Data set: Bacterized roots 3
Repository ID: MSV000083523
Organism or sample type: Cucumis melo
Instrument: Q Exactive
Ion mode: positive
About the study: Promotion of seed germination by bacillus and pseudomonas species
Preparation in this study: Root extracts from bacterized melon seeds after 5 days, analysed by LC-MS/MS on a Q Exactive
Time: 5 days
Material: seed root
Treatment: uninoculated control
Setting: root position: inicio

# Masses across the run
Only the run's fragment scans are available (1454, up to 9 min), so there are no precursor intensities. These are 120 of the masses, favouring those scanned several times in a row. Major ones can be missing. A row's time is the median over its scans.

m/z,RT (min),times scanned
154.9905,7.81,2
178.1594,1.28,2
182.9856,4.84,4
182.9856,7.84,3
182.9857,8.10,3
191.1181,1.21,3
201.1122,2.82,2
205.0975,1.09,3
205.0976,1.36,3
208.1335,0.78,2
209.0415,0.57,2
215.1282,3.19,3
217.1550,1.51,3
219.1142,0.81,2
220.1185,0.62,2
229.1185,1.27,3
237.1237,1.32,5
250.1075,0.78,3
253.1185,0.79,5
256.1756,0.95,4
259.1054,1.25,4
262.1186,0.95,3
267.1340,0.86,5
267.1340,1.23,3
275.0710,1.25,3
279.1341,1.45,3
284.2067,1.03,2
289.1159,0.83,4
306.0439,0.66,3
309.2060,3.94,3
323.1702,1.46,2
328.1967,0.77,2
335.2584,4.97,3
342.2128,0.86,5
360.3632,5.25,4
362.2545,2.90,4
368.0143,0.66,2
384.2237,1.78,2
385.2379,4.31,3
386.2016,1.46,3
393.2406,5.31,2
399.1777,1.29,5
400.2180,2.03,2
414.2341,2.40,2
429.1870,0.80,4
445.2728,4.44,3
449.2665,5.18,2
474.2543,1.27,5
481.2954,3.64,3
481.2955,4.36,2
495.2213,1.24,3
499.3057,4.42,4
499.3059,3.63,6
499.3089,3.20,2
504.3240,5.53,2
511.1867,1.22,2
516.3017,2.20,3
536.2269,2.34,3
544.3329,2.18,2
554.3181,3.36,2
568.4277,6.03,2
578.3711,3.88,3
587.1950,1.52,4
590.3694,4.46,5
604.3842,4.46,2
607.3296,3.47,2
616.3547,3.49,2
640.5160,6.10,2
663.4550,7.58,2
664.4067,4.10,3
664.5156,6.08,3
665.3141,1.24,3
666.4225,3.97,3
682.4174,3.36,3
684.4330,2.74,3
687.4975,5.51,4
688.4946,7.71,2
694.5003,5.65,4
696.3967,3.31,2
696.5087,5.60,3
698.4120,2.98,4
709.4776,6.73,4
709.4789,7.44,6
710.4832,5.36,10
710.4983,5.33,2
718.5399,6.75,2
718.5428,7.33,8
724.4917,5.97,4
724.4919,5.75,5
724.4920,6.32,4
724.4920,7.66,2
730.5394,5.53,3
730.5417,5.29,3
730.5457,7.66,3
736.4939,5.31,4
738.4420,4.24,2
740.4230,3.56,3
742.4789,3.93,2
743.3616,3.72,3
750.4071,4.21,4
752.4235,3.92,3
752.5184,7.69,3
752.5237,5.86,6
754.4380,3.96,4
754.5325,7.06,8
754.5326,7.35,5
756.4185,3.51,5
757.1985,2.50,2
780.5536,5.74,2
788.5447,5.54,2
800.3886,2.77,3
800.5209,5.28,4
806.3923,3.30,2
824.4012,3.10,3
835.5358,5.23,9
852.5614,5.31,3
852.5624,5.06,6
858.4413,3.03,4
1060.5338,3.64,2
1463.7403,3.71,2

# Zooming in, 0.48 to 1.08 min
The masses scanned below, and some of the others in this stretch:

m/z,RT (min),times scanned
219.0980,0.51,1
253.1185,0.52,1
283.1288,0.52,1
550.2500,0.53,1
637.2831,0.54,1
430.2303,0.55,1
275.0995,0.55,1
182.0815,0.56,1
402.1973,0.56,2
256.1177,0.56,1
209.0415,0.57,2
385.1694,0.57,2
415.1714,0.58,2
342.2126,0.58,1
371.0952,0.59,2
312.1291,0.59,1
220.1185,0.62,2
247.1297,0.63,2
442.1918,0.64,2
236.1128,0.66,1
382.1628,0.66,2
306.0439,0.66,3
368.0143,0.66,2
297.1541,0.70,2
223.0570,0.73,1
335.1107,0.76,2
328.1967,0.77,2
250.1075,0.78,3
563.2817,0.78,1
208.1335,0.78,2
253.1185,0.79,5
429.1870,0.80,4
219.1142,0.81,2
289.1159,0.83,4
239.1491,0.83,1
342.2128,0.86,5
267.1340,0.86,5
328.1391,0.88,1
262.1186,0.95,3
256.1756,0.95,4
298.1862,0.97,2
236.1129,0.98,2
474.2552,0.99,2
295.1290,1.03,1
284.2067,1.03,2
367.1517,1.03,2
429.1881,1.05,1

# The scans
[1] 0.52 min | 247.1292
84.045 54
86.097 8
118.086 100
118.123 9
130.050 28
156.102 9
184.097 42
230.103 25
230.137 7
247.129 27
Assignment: [M+H]+ of C10H18N2O5, probably gamma-glutamylvaline, CC(C)C(NC(=O)CCC(N)C(=O)O)C(=O)O.
Possible structures for C10H18N2O5 [M+H]+ (probability):
gamma-glutamylvaline, CC(C)C(NC(=O)CCC(N)C(=O)O)C(=O)O 71%
2-amino-5-[[(1S)-1-carboxybutyl]amino]-5-oxopentanoic acid, CCCC(NC(=O)CCC(N)C(=O)O)C(=O)O 8%
something else 21%
Assigned peaks:
84.045: C4H6NO+
86.097: C5H12N+
118.086: C5H12NO2+ (piece *NC(C(=O)O)C(C)C)
118.123: C6H16NO+
130.050: C5H8NO3+ (piece *C(=O)CCC(N)C(=O)O)
156.102: C8H14NO2+ (C2H5NO3 lost)
184.097: C9H14NO3+ (CH5NO2 lost)
230.103: C10H16NO5+ (NH3 lost)
247.129: precursor

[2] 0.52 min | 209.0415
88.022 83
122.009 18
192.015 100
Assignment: [M+H]+ of C6H12N2O2S2, probably 2-amino-3-(dimethylcarbamothioylsulfanyl)propanoic acid, CN(C)C(=S)SCC(N)C(=O)O.
Possible structures for C6H12N2O2S2 [M+H]+ (probability):
2-amino-3-(dimethylcarbamothioylsulfanyl)propanoic acid, CN(C)C(=S)SCC(N)C(=O)O 75%
something else 25%
Assigned peaks:
88.022: C3H6NS+
122.009: C3H8NS2+ (C3H5NO2 lost)
192.015: C6H10NO2S2+ (NH3 lost)

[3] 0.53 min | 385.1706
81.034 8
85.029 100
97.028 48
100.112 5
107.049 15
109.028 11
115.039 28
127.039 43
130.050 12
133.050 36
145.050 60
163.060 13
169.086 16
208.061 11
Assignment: C15H29O11+; most likely C15H28O11 as [M+H]+. No structure assigned.
Assigned peaks:
81.034: C5H5O+
85.029: C4H5O2+
97.028: C5H5O2+
107.049: C7H7O+
109.028: C6H5O2+
115.039: C5H7O3+
127.039: C6H7O3+
133.050: C5H9O4+
145.050: C6H9O4+
163.060: C6H11O5+
169.086: C9H13O3+

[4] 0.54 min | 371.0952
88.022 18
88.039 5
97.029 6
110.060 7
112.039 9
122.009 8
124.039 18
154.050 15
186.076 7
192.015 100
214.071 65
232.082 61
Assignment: By mass alone: 154.050 C7H8NO3+, 124.039 C6H6NO2+, 112.039 C5H6NO2+, 110.060 C6H8NO+, 97.029 C5H5O2+. Ranked ion formulas (unconfirmed): C12H23N2O7S2+ 0.45. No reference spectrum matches.

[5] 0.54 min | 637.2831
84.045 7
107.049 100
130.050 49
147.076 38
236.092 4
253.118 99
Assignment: By mass alone: 147.076 C5H11N2O3+, 130.050 C5H8NO3+, 107.049 C7H7O+, 84.045 C4H6NO+. Ranked ion formulas (unconfirmed): C27H45N2O15+ 0.29. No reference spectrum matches.

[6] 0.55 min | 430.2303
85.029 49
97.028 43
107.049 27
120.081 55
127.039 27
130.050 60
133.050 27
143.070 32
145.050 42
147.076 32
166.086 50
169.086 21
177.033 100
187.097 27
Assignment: Ion formula probably C17H36NO11+. This scan alone may not settle the call.
Assigned peaks:
85.029: C4H5O2+
97.028: C5H5O2+
107.049: C7H7O+
127.039: C6H7O3+
133.050: C5H9O4+
143.070: C7H11O3+
145.050: C6H9O4+
166.086: C9H12NO2+
169.086: C9H13O3+
187.097: C9H15O4+

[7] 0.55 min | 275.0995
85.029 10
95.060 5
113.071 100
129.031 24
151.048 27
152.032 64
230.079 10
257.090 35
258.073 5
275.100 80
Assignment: Ion formula probably C12H16N2NaO4+.
Possible structures for C12H16N2O4 [M+Na]+ (probability):
NC(CCC(=O)NCc1ccccc1O)C(=O)O 21%
NC(CCC(=O)NCc1ccc(O)cc1)C(=O)O 10%
something else 69%
Assigned peaks:
85.029: C4H5O2+
95.060: C5H7N2+
113.071: C5H9N2O+
129.031: C7H6NaO+
151.048: C5H8N2NaO2+
152.032: C5H7NNaO3+
230.079: C11H13NNaO3+ (CH3NO lost)
257.090: C12H14N2NaO3+ (H2O lost)
258.073: C12H13NNaO4+ (NH3 lost)
275.100: precursor

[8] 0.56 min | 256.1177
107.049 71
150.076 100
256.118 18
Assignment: Ranked ion formulas (unconfirmed): C12H18NO5+ 0.89. Top candidate: [M+H]+ of C12H17NO5. Assuming C12H18NO5+: peaks explained: 150.076 C5H12NO4+, 107.049 C7H7O+. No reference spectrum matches.

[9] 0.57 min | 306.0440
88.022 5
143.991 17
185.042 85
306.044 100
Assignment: [M+Na]+ of C9H17NO5S2, probably CN(C)C(=S)SC1OC(CO)C(O)C(O)C1O.
Possible structures for C9H17NO5S2 [M+Na]+ (probability):
CN(C)C(=S)SC1OC(CO)C(O)C(O)C1O 75%
something else 25%
Assigned peaks:
88.022: C3H6NS+
143.991: C3H7NNaS2+
306.044: precursor

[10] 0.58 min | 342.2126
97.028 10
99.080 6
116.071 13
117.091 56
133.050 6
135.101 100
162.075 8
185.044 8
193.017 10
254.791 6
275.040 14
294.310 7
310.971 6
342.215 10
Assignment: By mass alone: 135.101 C6H15O3+, 117.091 C6H13O2+, 116.071 C5H10NO2+, 99.080 C6H11O+, 97.028 C5H5O2+. Ranked ion formulas (unconfirmed): C14H32NO8+ 0.41. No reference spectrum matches.

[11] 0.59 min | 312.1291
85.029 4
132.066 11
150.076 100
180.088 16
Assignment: Neutral losses: C6H10O5 to 150.076, C6H12O6 to 132.066. Ranked ion formulas (unconfirmed): C11H22NO9+ 0.84. Assuming C11H22NO9+: fragment formulas: 150.076 C5H12NO4+, 85.029 C4H5O2+. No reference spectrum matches.

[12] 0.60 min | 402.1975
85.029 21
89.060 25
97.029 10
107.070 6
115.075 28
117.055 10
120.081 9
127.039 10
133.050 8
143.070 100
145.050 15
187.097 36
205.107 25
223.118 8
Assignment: Comes out with scan 3, and together they fit one molecule, C15H28O11, as [M+H]+ there and [M+NH4]+ here. That would make the ion C15H32NO11+.
Assigned peaks:
85.029: C4H5O2+
89.060: C4H9O2+
97.029: C5H5O2+
107.070: C4H11O3+
115.075: C6H11O2+
117.055: C5H9O3+
127.039: C6H7O3+
133.050: C5H9O4+
143.070: C7H11O3+
145.050: C6H9O4+
187.097: C9H15O4+
205.107: C9H17O5+
223.118: C9H19O6+

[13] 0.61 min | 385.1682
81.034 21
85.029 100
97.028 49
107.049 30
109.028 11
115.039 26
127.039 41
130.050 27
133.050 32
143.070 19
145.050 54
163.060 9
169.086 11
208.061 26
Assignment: By mass alone: 163.060 C6H11O5+, 143.070 C7H11O3+, 133.050 C5H9O4+, 130.050 C5H8NO3+, 127.039 C6H7O3+, 115.039 C5H7O3+, 109.028 C6H5O2+, 107.049 C7H7O+, 97.028 C5H5O2+, 85.029 C4H5O2+, 81.034 C5H5O+. No confident formula. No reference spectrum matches.

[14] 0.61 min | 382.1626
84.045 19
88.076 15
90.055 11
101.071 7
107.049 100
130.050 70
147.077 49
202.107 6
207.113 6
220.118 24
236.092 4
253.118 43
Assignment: Ion formula probably C17H24N3O7+.
Assigned peaks:
84.045: C4H6NO+
88.076: C4H10NO+
90.055: C3H8NO2+
101.071: C4H9N2O+
107.049: C7H7O+
130.050: C5H8NO3+
147.077: C5H11N2O3+
202.107: C9H16NO4+
207.113: C11H15N2O2+
220.118: C9H18NO5+
236.092: C12H14NO4+
253.118: C12H17N2O4+

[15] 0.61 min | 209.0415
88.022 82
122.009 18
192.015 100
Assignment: [M+H]+ of C6H12N2O2S2, probably 2-amino-3-(dimethylcarbamothioylsulfanyl)propanoic acid, CN(C)C(=S)SCC(N)C(=O)O.
Possible structures for C6H12N2O2S2 [M+H]+ (probability):
2-amino-3-(dimethylcarbamothioylsulfanyl)propanoic acid, CN(C)C(=S)SCC(N)C(=O)O 75%
something else 25%
Assigned peaks:
88.022: C3H6NS+
122.009: C3H8NS2+ (C3H5NO2 lost)
192.015: C6H10NO2S2+ (NH3 lost)

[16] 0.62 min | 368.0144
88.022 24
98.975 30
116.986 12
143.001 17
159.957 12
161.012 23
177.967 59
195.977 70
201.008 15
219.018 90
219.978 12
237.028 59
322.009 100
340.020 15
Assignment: Neutral losses: CO to 340.020, CH2O2 to 322.009. No confident formula. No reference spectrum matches.

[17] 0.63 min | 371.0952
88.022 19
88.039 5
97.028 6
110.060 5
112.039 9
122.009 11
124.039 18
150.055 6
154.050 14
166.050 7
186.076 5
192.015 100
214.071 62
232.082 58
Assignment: By mass alone: 154.050 C7H8NO3+, 124.039 C6H6NO2+, 112.039 C5H6NO2+, 110.060 C6H8NO+, 97.028 C5H5O2+. Ranked ion formulas (unconfirmed): C12H23N2O7S2+ 0.45. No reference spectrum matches.

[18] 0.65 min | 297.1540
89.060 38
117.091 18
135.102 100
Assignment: Ion formula probably C12H25O8+.
Assigned peaks:
89.060: C4H9O2+
117.091: C6H13O2+
135.102: C6H15O3+

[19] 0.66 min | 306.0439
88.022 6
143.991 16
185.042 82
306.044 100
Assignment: [M+Na]+ of C9H17NO5S2, probably CN(C)C(=S)SC1OC(CO)C(O)C(O)C1O.
Possible structures for C9H17NO5S2 [M+Na]+ (probability):
CN(C)C(=S)SC1OC(CO)C(O)C(O)C1O 75%
something else 25%
Assigned peaks:
88.022: C3H6NS+
143.991: C3H7NNaS2+
306.044: precursor

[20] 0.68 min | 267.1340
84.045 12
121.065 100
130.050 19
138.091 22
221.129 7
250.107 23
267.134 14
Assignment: [M+H]+ of C13H18N2O4, probably gamma-glutamyltyramine, NC(CCC(=O)NCCc1ccc(O)cc1)C(=O)O. Class: Carboxylic acids and derivatives.
Possible structures for C13H18N2O4 [M+H]+ (probability):
gamma-glutamyltyramine, NC(CCC(=O)NCCc1ccc(O)cc1)C(=O)O 72%
NC(=O)CCC(NCCc1ccc(O)cc1)C(=O)O 3%
something else 25%
Assigned peaks:
84.045: C4H6NO+
121.065: C8H9O+ (piece *CCc1ccc(O)cc1)
130.050: C5H8NO3+ (piece *C(=O)CCC(N)C(=O)O)
138.091: C8H12NO+ (piece *NCCc1ccc(O)cc1)
221.129: C12H17N2O2+ (CH2O2 lost)
250.107: C13H16NO4+ (NH3 lost)
267.134: precursor

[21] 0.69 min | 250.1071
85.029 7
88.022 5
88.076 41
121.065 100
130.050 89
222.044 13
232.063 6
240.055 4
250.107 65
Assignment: Ion formula probably C13H16NO4+. This ion alone may not settle the call.
Assigned peaks:
85.029: C4H5O2+
88.076: C4H10NO+
121.065: C8H9O+
130.050: C5H8NO3+
250.107: precursor

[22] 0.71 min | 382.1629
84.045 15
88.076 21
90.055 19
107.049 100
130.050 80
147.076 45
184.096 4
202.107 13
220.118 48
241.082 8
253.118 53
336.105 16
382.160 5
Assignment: Ion formula probably C17H24N3O7+.
Assigned peaks:
84.045: C4H6NO+
88.076: C4H10NO+
90.055: C3H8NO2+
107.049: C7H7O+
130.050: C5H8NO3+
147.076: C5H11N2O3+
184.096: C9H14NO3+
202.107: C9H16NO4+
220.118: C9H18NO5+
241.082: C10H13N2O5+
253.118: C12H17N2O4+
382.160: precursor

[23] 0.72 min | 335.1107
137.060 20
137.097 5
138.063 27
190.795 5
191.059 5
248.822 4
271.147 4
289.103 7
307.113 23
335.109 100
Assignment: Ion formula probably C15H20NaO7+. This scan alone may not settle the call.

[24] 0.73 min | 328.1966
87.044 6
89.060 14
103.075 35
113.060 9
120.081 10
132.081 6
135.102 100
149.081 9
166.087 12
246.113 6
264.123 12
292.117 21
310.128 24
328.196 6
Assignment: By mass alone: 135.102 C6H15O3+, 120.081 C8H10N+, 113.060 C6H9O2+, 103.075 C5H11O2+, 89.060 C4H9O2+, 87.044 C4H7O2+. Ranked ion formulas (unconfirmed): C13H30NO8+ 0.36. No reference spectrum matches.

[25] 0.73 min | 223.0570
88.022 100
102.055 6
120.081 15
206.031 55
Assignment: [M+H]+ of C7H14N2O2S2; best candidate, uncertain: 2-amino-4-(dimethylcarbamothioylsulfanyl)butanoic acid, CN(C)C(=S)SCCC(N)C(=O)O.
Possible structures for C7H14N2O2S2 [M+H]+ (probability):
2-amino-4-(dimethylcarbamothioylsulfanyl)butanoic acid, CN(C)C(=S)SCCC(N)C(=O)O 54%
something else 46%
Assigned peaks:
88.022: C3H6NS+
102.055: C4H8NO2+
206.031: C7H12NO2S2+ (NH3 lost)

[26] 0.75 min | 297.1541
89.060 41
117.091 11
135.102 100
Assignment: Ion formula probably C12H25O8+.
Assigned peaks:
89.060: C4H9O2+
117.091: C6H13O2+
135.102: C6H15O3+

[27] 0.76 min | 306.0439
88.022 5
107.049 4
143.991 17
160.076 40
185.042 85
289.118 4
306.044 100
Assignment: [M+Na]+ of C9H17NO5S2, probably CN(C)C(=S)SC1OC(CO)C(O)C(O)C1O.
Possible structures for C9H17NO5S2 [M+Na]+ (probability):
CN(C)C(=S)SC1OC(CO)C(O)C(O)C1O 74%
something else 26%
Assigned peaks:
88.022: C3H6NS+
107.049: C7H7O+
143.991: C3H7NNaS2+
306.044: precursor

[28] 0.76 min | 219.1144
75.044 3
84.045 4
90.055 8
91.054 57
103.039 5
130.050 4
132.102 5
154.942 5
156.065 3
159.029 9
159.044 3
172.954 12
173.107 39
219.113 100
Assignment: By mass alone: 173.107 C11H13N2+, 132.102 C6H14NO2+, 91.054 C7H7+, 90.055 C3H8NO2+, 84.045 C4H6NO+, 75.044 C3H7O2+. Possible markers: 91.054 (benzyl or tropylium). No confident formula. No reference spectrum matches.

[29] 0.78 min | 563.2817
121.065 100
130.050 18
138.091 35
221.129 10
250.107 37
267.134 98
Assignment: Ranked ion formulas (unconfirmed): C25H43N2O12+ 0.79. Assuming C25H43N2O12+: assigned product ions: 267.134 C13H19N2O4+, 250.107 C13H16NO4+, 221.129 C12H17N2O2+, 138.091 C8H12NO+, 130.050 C5H8NO3+, 121.065 C8H9O+. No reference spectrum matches.

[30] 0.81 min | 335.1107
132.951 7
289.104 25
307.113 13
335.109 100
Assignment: Ion formula probably C15H20NaO7+.
Possible structures for C15H20O7 [M+Na]+ (probability):
Neomajucin, CC1CCC2(O)C13CC(OC(=O)C3O)C1(O)C(=O)OCC12C 12%
CC(C)(C)C1CC2OC(=O)CC2C12C(OC=O)OC(=O)C2O 7%
something else 81%
Assigned peaks:
289.104: C14H18NaO5+ (CH2O2 lost)
335.109: precursor

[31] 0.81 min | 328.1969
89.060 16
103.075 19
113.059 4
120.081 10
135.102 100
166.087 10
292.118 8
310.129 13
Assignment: Ranked ion formulas (unconfirmed): C13H30NO8+ 0.79. Top candidate: [M+NH4]+ of C13H26O8. Assuming C13H30NO8+: peaks explained: 166.087 C9H12NO2+, 135.102 C6H15O3+, 113.059 C6H9O2+, 103.075 C5H11O2+, 89.060 C4H9O2+. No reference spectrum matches.

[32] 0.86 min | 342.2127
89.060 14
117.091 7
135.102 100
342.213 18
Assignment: Ranked ion formulas (unconfirmed): C14H32NO8+ 0.64. Top candidate: [M+NH4]+ of C14H28O8. Assuming C14H32NO8+: fragment formulas: 135.102 C6H15O3+, 117.091 C6H13O2+, 89.060 C4H9O2+. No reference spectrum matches.

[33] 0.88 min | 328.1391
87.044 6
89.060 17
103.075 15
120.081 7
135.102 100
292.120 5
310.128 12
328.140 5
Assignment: [M+H]+ of C15H21NO7; best candidate, uncertain: O=CC(NC(Cc1ccccc1)C(=O)O)C(O)C(O)C(O)CO. Class: Carboxylic acids and derivatives.
Possible structures for C15H21NO7 [M+H]+ (probability):
O=CC(NC(Cc1ccccc1)C(=O)O)C(O)C(O)C(O)CO 62%
NC(Cc1ccccc1)C(=O)OCC(O)C(O)C(O)C(O)C=O 8%
NC(Cc1ccccc1)C(=O)OC(C=O)C(O)C(O)C(O)CO 3%
something else 27%
Assigned peaks:
87.044: C4H7O2+
89.060: C4H9O2+
103.075: C5H11O2+
120.081: C8H10N+
135.102: C6H15O3+
310.128: C15H20NO6+ (H2O lost)
328.140: precursor

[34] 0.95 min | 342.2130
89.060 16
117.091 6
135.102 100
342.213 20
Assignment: Ranked ion formulas (unconfirmed): C14H32NO8+ 0.68. Top candidate: [M+NH4]+ of C14H28O8. Assuming C14H32NO8+: peaks explained: 135.102 C6H15O3+, 117.091 C6H13O2+, 89.060 C4H9O2+. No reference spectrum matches.

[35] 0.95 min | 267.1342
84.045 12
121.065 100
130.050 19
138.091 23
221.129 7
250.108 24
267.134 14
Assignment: [M+H]+ of C13H18N2O4, probably gamma-glutamyltyramine, NC(CCC(=O)NCCc1ccc(O)cc1)C(=O)O. Class: Carboxylic acids and derivatives.
Possible structures for C13H18N2O4 [M+H]+ (probability):
gamma-glutamyltyramine, NC(CCC(=O)NCCc1ccc(O)cc1)C(=O)O 72%
NC(=O)CCC(NCCc1ccc(O)cc1)C(=O)O 3%
something else 25%
Assigned peaks:
84.045: C4H6NO+
121.065: C8H9O+ (piece *CCc1ccc(O)cc1)
130.050: C5H8NO3+ (piece *C(=O)CCC(N)C(=O)O)
138.091: C8H12NO+ (piece *NCCc1ccc(O)cc1)
221.129: C12H17N2O2+ (CH2O2 lost)
250.108: C13H16NO4+ (NH3 lost)
267.134: precursor

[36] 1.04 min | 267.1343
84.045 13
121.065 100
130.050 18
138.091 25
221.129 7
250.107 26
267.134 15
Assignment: [M+H]+ of C13H18N2O4, probably gamma-glutamyltyramine, NC(CCC(=O)NCCc1ccc(O)cc1)C(=O)O.
Possible structures for C13H18N2O4 [M+H]+ (probability):
gamma-glutamyltyramine, NC(CCC(=O)NCCc1ccc(O)cc1)C(=O)O 72%
NC(=O)CCC(NCCc1ccc(O)cc1)C(=O)O 3%
something else 25%
Assigned peaks:
84.045: C4H6NO+
121.065: C8H9O+ (piece *CCc1ccc(O)cc1)
130.050: C5H8NO3+ (piece *C(=O)CCC(N)C(=O)O)
138.091: C8H12NO+ (piece *NCCc1ccc(O)cc1)
221.129: C12H17N2O2+ (CH2O2 lost)
250.107: C13H16NO4+ (NH3 lost)
267.134: precursor

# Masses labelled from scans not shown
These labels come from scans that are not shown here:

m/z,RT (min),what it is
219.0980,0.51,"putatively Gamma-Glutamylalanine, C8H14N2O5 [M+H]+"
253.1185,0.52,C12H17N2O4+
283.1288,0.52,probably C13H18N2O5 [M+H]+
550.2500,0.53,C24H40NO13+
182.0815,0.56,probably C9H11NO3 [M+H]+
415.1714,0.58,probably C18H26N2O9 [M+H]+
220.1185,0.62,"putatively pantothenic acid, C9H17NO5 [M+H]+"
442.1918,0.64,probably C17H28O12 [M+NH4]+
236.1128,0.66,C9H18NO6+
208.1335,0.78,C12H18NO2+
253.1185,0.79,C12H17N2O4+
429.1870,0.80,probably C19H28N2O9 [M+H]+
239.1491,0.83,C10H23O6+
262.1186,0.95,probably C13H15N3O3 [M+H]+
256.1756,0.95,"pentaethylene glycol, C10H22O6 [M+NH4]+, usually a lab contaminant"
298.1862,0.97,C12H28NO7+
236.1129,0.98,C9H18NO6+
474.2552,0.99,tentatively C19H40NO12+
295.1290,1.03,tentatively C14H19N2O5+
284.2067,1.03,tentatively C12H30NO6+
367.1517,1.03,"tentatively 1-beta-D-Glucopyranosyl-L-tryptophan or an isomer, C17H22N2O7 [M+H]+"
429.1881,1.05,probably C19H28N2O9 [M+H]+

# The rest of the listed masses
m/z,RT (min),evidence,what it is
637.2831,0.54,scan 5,unknown
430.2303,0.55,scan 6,tentatively C17H36NO11+
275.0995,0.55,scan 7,tentatively C12H16N2NaO4+
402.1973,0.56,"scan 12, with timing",probably [M+NH4]+ of the molecule that gives 385.1694 (C15H28O11)
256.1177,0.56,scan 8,unknown
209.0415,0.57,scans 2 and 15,"likely 2-amino-3-(dimethylcarbamothioylsulfanyl)propanoic acid, C6H12N2O2S2 [M+H]+"
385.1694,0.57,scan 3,probably C15H28O11 [M+H]+
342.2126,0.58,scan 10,unknown
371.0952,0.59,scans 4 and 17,unknown
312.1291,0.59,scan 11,unknown
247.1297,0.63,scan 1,"likely gamma-glutamylvaline, C10H18N2O5 [M+H]+"
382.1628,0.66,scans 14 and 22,tentatively C17H24N3O7+
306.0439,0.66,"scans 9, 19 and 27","likely CN(C)C(=S)SC1OC(CO)C(O)C(O)C1O, C9H17NO5S2 [M+Na]+"
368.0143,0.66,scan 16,unknown
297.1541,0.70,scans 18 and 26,tentatively C12H25O8+
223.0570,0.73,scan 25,"tentatively 2-amino-4-(dimethylcarbamothioylsulfanyl)butanoic acid, C7H14N2O2S2 [M+H]+"
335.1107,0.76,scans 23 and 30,tentatively C15H20NaO7+
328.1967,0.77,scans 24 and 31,unknown
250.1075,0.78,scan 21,tentatively C13H16NO4+
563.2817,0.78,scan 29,unknown
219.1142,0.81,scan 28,unknown
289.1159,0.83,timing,probably [M+Na]+ of the molecule that gives 267.1340 (likely gamma-glutamyltyramine)
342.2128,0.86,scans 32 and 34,unknown
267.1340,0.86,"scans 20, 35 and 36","likely gamma-glutamyltyramine, C13H18N2O4 [M+H]+"
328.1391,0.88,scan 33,"tentatively O=CC(NC(Cc1ccccc1)C(=O)O)C(O)C(O)C(O)CO, C15H21NO7 [M+H]+"

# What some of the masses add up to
- At 0.57 min, 2 masses probably come from one molecule, C15H28O11: 385.1694 [M+H]+ and 402.1973 [M+NH4]+.
- At 0.86 min, 2 masses probably come from one molecule, likely gamma-glutamyltyramine (C13H18N2O4): 267.1340 [M+H]+ and 289.1159 [M+Na]+.